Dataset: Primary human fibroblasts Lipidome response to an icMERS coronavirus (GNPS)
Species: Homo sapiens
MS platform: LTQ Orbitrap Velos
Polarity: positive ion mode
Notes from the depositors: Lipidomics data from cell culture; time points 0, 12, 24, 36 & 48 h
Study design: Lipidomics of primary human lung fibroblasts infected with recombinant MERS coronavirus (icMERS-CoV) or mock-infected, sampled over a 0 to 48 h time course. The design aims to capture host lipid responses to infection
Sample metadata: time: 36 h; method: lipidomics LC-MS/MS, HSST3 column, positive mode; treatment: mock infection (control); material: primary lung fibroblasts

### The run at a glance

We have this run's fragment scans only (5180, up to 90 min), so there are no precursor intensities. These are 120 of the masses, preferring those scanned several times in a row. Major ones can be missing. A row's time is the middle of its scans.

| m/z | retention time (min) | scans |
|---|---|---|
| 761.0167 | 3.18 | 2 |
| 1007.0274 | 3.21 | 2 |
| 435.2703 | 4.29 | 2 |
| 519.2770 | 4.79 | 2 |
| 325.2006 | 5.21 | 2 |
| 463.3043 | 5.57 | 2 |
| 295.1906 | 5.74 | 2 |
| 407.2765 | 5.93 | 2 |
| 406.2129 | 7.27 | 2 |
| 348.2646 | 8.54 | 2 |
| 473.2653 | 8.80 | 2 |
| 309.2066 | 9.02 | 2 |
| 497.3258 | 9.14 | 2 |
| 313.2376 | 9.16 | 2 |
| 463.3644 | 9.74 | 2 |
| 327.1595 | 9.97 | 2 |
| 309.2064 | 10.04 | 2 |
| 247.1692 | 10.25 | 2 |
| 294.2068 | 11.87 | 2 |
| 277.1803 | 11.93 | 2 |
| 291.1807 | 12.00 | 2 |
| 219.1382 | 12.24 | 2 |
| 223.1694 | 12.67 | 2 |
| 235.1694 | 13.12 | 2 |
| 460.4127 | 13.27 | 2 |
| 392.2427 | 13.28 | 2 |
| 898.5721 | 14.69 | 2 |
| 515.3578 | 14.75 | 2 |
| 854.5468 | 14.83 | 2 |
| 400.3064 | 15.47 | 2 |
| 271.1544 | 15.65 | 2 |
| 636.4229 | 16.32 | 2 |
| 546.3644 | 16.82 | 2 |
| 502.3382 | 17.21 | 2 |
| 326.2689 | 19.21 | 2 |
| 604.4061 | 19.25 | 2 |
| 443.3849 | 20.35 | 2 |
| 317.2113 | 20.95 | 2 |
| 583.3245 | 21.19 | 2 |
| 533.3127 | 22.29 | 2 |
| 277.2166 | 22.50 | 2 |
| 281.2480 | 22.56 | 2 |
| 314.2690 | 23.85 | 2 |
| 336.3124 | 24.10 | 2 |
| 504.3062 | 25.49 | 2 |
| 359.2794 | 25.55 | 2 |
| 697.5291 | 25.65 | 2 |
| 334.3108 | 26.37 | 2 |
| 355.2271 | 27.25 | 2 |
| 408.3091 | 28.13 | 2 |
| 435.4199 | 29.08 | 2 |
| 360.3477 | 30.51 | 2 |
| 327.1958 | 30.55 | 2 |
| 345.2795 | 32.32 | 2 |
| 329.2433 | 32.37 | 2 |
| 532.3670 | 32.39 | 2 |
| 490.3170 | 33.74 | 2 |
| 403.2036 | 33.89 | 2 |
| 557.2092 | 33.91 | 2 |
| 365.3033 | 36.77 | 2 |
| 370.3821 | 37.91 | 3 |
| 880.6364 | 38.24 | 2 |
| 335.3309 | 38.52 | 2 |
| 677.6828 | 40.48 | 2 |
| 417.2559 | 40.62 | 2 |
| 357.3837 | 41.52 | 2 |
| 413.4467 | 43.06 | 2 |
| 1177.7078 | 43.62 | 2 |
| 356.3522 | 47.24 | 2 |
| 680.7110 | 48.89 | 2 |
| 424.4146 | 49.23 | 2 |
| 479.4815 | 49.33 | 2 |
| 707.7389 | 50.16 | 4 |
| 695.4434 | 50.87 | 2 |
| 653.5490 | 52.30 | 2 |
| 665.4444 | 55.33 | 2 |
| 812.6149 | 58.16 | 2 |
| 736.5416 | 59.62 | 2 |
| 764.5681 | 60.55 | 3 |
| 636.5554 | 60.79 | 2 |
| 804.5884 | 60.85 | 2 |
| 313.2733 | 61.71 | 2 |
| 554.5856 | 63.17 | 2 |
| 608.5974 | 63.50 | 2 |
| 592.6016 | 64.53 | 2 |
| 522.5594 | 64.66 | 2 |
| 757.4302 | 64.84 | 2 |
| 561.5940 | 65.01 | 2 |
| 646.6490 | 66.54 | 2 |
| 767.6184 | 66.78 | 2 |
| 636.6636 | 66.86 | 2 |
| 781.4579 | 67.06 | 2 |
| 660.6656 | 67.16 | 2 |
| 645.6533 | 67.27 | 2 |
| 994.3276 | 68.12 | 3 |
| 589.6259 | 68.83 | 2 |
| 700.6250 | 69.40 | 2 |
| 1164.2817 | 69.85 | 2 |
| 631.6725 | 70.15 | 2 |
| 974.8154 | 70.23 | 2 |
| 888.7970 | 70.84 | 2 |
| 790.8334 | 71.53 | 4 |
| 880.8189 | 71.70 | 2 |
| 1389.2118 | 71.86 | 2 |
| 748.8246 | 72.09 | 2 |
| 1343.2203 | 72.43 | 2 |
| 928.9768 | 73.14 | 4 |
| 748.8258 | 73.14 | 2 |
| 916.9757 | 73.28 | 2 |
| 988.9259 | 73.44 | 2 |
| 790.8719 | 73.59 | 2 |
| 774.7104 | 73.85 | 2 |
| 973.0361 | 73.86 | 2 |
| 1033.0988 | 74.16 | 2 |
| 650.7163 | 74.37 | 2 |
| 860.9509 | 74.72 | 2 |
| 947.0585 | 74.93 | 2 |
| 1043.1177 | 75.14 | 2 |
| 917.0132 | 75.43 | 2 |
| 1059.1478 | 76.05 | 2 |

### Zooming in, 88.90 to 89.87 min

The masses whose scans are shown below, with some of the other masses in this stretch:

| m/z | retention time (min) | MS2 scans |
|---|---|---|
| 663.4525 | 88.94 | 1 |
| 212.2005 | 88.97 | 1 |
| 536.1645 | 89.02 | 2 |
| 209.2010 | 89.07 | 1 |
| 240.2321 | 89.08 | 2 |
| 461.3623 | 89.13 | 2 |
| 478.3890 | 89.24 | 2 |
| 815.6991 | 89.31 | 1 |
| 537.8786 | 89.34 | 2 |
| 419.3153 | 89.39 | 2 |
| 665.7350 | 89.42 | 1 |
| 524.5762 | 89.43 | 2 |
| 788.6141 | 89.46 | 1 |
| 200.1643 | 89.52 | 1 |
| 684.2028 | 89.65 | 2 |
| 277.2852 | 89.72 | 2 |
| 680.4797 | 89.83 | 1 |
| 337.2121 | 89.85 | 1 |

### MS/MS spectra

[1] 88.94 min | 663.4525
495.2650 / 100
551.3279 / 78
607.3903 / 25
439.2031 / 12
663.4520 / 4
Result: Likely Tris(2,4-di-tert-butylphenyl)phosphate, CC(C)(C)c1ccc(OP(=O)(Oc2ccc(C(C)(C)C)cc2C(C)(C)C)Oc2ccc(C(C)(C)C)cc2C(C)(C)C)c(C(C)(C)C)c1 or a close isomer (C42H63O4P, [M+H]+). Estimated probability 0.75.
Structure candidates for C42H63O4P [M+H]+, most likely first: Tris(2,4-di-tert-butylphenyl)phosphate, CC(C)(C)c1ccc(OP(=O)(Oc2ccc(C(C)(C)C)cc2C(C)(C)C)Oc2ccc(C(C)(C)C)cc2C(C)(C)C)c(C(C)(C)C)c1: 49%; tris(3,5-ditert-butylphenyl) phosphate, CC(C)(C)c1cc(OP(=O)(Oc2cc(C(C)(C)C)cc(C(C)(C)C)c2)Oc2cc(C(C)(C)C)cc(C(C)(C)C)c2)cc(C(C)(C)C)c1: 4%; none of these: 47%
Peak formulas, by exact mass: 439.2031 C26H32O4P+; 495.2650 C30H40O4P+; 551.3279 C34H48O4P+; 607.3903 C38H56O4P+ (C4H8 lost); 663.4520 C42H64O4P+ (precursor)

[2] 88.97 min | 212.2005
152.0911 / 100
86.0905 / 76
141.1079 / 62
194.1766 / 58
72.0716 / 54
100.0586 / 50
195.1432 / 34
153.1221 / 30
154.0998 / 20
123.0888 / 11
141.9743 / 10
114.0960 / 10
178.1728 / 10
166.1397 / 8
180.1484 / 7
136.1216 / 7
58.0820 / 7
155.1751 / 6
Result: Ion formula probably C13H26NO+. This scan alone may not settle the call. Some main peaks are unassigned, so the spectrum may be mixed.

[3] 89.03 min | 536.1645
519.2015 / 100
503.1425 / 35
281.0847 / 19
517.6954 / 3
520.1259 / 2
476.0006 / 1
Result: Reads as siloxane background ion. This scan alone may not settle the call. Estimated probability 0.93.

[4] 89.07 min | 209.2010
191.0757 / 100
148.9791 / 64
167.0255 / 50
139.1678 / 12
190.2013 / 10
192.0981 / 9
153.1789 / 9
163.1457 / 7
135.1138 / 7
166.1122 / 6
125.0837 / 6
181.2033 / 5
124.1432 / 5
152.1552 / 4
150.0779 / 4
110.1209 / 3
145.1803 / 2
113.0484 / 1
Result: Ion formula C13H25N2+; adduct and structure open. This scan alone may not settle the call. Some main peaks are unassigned, so the spectrum may be mixed.

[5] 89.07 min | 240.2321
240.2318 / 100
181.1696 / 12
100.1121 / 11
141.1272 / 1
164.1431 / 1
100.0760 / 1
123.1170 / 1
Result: Ion formula probably C15H30NO+. Estimated probability 0.64.
Peak formulas, by exact mass: 100.0760 C5H10NO+; 100.1121 C6H14N+; 123.1170 C9H15+; 141.1272 C9H17O+ (C6H13N lost); 240.2318 C15H30NO+ (precursor)

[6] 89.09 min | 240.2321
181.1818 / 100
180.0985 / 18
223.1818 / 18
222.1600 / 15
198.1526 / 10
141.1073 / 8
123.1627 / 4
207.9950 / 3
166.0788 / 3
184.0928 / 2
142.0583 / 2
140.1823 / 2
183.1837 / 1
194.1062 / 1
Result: Ion formula probably C15H30NO+. Estimated probability 0.79.

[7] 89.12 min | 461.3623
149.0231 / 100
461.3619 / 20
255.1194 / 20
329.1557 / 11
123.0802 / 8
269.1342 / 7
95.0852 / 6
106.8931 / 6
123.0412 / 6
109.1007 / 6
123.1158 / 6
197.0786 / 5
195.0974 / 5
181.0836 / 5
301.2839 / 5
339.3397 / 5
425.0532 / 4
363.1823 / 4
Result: C29H49O4+; most likely C29H48O4 as [M+H]+. No structure assigned. Estimated probability 0.91. Likely class: Benzene and substituted derivatives. This scan alone may not settle the call.
Structure candidates for C29H48O4 [M+H]+, most likely first: 1-O-decyl 2-O-undecyl benzene-1,2-dicarboxylate, CCCCCCCCCCCOC(=O)c1ccccc1C(=O)OCCCCCCCCCC: 22%; CCCCCCCCCCCCCCOC(=O)c1ccccc1C(=O)OC(C(C)C)C(C)C: 4%; 2-O-heptan-2-yl 1-O-tetradecyl benzene-1,2-dicarboxylate, CCCCCCCCCCCCCCOC(=O)c1ccccc1C(=O)OC(C)CCCCC: 3%; 1-O-decyl 2-O-(9-methyldecyl) benzene-1,2-dicarboxylate, CCCCCCCCCCOC(=O)c1ccccc1C(=O)OCCCCCCCCC(C)C: 3%; none of these: 68%
Peak formulas, by exact mass: 95.0852 C7H11+; 109.1007 C8H13+; 123.0802 C8H11O+; 123.1158 C9H15+; 149.0231 C8H5O3+; 461.3619 C29H49O4+ (precursor)

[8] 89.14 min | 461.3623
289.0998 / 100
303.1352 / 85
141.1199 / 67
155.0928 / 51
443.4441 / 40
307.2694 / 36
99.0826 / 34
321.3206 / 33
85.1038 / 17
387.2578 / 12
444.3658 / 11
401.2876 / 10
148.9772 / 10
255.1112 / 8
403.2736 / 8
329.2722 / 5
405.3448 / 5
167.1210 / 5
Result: Ion formula C29H49O4+; adduct and structure open. This scan alone may not settle the call. Some main peaks are unassigned, so the spectrum may be mixed.

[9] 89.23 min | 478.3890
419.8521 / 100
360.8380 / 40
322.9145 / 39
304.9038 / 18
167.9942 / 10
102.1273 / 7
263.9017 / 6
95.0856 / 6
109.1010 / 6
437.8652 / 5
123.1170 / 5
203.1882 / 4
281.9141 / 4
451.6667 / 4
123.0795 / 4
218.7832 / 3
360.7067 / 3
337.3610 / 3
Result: Low-mass fragments fit 109.1010 C8H13+, 102.1273 C6H16N+, 95.0856 C7H11+.

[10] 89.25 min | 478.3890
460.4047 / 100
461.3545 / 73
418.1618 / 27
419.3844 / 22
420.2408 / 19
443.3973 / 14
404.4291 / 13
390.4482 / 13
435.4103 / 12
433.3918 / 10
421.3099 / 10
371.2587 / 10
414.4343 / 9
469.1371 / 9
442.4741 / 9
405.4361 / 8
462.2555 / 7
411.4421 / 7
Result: Ion formula probably C29H52NO4+.

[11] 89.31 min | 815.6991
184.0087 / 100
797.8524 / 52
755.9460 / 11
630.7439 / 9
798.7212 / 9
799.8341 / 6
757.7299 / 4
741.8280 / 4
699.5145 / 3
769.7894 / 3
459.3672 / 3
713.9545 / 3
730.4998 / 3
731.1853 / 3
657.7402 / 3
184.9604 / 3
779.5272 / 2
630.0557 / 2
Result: Ion formula probably C47H96N2O6P+.

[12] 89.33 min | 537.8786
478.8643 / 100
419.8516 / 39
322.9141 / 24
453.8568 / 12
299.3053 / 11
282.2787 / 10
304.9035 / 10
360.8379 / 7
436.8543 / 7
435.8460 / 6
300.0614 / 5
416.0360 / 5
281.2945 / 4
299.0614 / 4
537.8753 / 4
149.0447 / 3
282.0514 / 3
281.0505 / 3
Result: Reads as inorganic or metal-containing ion. Estimated probability 0.80.

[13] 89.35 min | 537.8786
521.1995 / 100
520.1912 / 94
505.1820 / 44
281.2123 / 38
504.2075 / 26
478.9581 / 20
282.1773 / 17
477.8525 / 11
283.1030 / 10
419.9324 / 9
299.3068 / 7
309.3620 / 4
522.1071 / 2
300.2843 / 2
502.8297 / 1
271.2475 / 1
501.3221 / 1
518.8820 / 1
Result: Reads as inorganic or metal-containing ion. This scan alone may not settle the call. Estimated probability 0.78.

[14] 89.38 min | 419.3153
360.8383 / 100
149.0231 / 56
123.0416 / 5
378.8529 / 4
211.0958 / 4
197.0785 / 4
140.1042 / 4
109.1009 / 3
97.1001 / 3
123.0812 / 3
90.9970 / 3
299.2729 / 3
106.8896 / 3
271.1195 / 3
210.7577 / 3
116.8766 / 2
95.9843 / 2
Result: C26H43O4+; most likely C26H42O4 as [M+H]+. No structure assigned. Some main peaks are unassigned, so the spectrum may be mixed.

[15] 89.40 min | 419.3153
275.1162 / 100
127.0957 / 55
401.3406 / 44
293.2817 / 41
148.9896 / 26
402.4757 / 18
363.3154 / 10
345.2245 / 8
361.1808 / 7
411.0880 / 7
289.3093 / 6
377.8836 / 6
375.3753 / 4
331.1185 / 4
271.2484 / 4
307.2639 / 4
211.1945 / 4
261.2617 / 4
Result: Ion formula probably C26H43O4+. This scan alone may not settle the call. Some main peaks are unassigned, so the spectrum may be mixed.

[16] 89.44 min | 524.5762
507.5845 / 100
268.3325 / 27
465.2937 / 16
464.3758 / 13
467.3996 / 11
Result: Ion formula probably C35H74NO+.

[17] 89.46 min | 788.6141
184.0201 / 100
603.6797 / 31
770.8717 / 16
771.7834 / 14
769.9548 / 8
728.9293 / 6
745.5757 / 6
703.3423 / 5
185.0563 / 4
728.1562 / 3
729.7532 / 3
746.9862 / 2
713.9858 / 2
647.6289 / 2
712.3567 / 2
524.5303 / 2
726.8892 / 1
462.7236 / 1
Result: Ion formula probably C44H87NO8P+.

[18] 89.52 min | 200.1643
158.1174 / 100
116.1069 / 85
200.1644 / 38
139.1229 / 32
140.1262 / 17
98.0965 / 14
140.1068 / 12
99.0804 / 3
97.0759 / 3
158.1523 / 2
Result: C11H22NO2+; most likely C11H21NO2 as [M+H]+. No structure assigned. Estimated probability 0.74.
Peak formulas, by exact mass: 98.0965 C6H12N+; 116.1069 C6H14NO+ (C5H8O lost); 140.1068 C8H14NO+ (C3H8O lost); 158.1174 C8H16NO2+ (C3H6 lost); 200.1644 C11H22NO2+ (precursor)

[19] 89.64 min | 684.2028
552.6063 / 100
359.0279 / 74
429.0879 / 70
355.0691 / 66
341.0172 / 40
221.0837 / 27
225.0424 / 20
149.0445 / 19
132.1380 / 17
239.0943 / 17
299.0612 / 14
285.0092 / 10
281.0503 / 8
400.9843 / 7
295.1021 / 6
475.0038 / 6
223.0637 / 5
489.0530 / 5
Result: Reads as siloxane background ion. Estimated probability 0.95.

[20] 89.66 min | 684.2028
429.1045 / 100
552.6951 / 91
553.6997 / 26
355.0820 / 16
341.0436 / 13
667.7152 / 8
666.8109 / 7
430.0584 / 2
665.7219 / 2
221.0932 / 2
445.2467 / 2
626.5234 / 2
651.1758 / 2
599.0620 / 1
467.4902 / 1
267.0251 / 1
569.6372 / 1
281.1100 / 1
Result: Reads as siloxane background ion. This scan alone may not settle the call. Estimated probability 0.93.

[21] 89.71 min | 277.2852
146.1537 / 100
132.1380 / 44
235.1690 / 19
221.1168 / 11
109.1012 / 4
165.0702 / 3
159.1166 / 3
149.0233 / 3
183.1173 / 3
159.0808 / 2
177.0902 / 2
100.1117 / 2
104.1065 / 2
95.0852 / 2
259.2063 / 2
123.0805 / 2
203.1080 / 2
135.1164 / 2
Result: Low-mass fragments fit 146.1537 C8H20NO+, 132.1380 C7H18NO+.

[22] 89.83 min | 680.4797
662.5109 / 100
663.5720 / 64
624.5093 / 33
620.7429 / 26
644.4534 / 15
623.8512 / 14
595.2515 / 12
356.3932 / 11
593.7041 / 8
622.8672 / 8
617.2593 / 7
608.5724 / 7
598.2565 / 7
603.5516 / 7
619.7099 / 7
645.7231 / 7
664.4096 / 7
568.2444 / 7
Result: Ion formula probably C42H67NO4P+. Another ion of the same compound would help confirm this. Some main peaks are unassigned, so the spectrum may be mixed.

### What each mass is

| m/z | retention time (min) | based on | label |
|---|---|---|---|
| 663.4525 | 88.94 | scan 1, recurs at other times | likely Tris(2,4-di-tert-butylphenyl)phosphate or an isomer, C42H63O4P [M+H]+, usually a lab contaminant (perhaps background, or a peak's tail) |
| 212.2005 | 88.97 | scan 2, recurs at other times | tentatively C13H26NO+ (the spectrum may be mixed) (perhaps background, or a peak's tail) |
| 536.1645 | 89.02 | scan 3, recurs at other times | probably a siloxane background ion (perhaps background, or a peak's tail) |
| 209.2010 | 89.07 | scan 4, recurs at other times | probably C13H25N2+ (the spectrum may be mixed) (perhaps background, or a peak's tail) |
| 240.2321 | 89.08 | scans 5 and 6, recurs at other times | tentatively C15H30NO+ (perhaps background, or a peak's tail) |
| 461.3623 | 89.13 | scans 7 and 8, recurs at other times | probably C29H48O4 [M+H]+ (perhaps background, or a peak's tail) |
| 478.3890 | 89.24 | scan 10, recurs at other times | tentatively C29H52NO4+ (perhaps background, or a peak's tail) |
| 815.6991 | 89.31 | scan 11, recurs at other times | tentatively C47H96N2O6P+ (perhaps background, or a peak's tail) |
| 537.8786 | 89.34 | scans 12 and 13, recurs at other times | probably an inorganic or metal-containing ion (perhaps background, or a peak's tail) |
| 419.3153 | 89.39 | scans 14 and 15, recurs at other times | probably C26H42O4 [M+H]+ (the spectrum may be mixed) (perhaps background, or a peak's tail) |
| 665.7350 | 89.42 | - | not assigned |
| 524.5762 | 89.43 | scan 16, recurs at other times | tentatively C35H74NO+ (perhaps background, or a peak's tail) |
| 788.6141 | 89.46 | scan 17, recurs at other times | tentatively C44H87NO8P+ (perhaps background, or a peak's tail) |
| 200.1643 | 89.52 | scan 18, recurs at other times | probably C11H21NO2 [M+H]+ (perhaps background, or a peak's tail) |
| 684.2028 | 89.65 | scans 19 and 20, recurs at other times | probably a siloxane background ion (perhaps background, or a peak's tail) |
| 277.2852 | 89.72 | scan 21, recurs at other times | not assigned (perhaps background, or a peak's tail) |
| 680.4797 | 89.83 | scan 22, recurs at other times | tentatively C42H67NO4P+ (the spectrum may be mixed) (perhaps background, or a peak's tail) |
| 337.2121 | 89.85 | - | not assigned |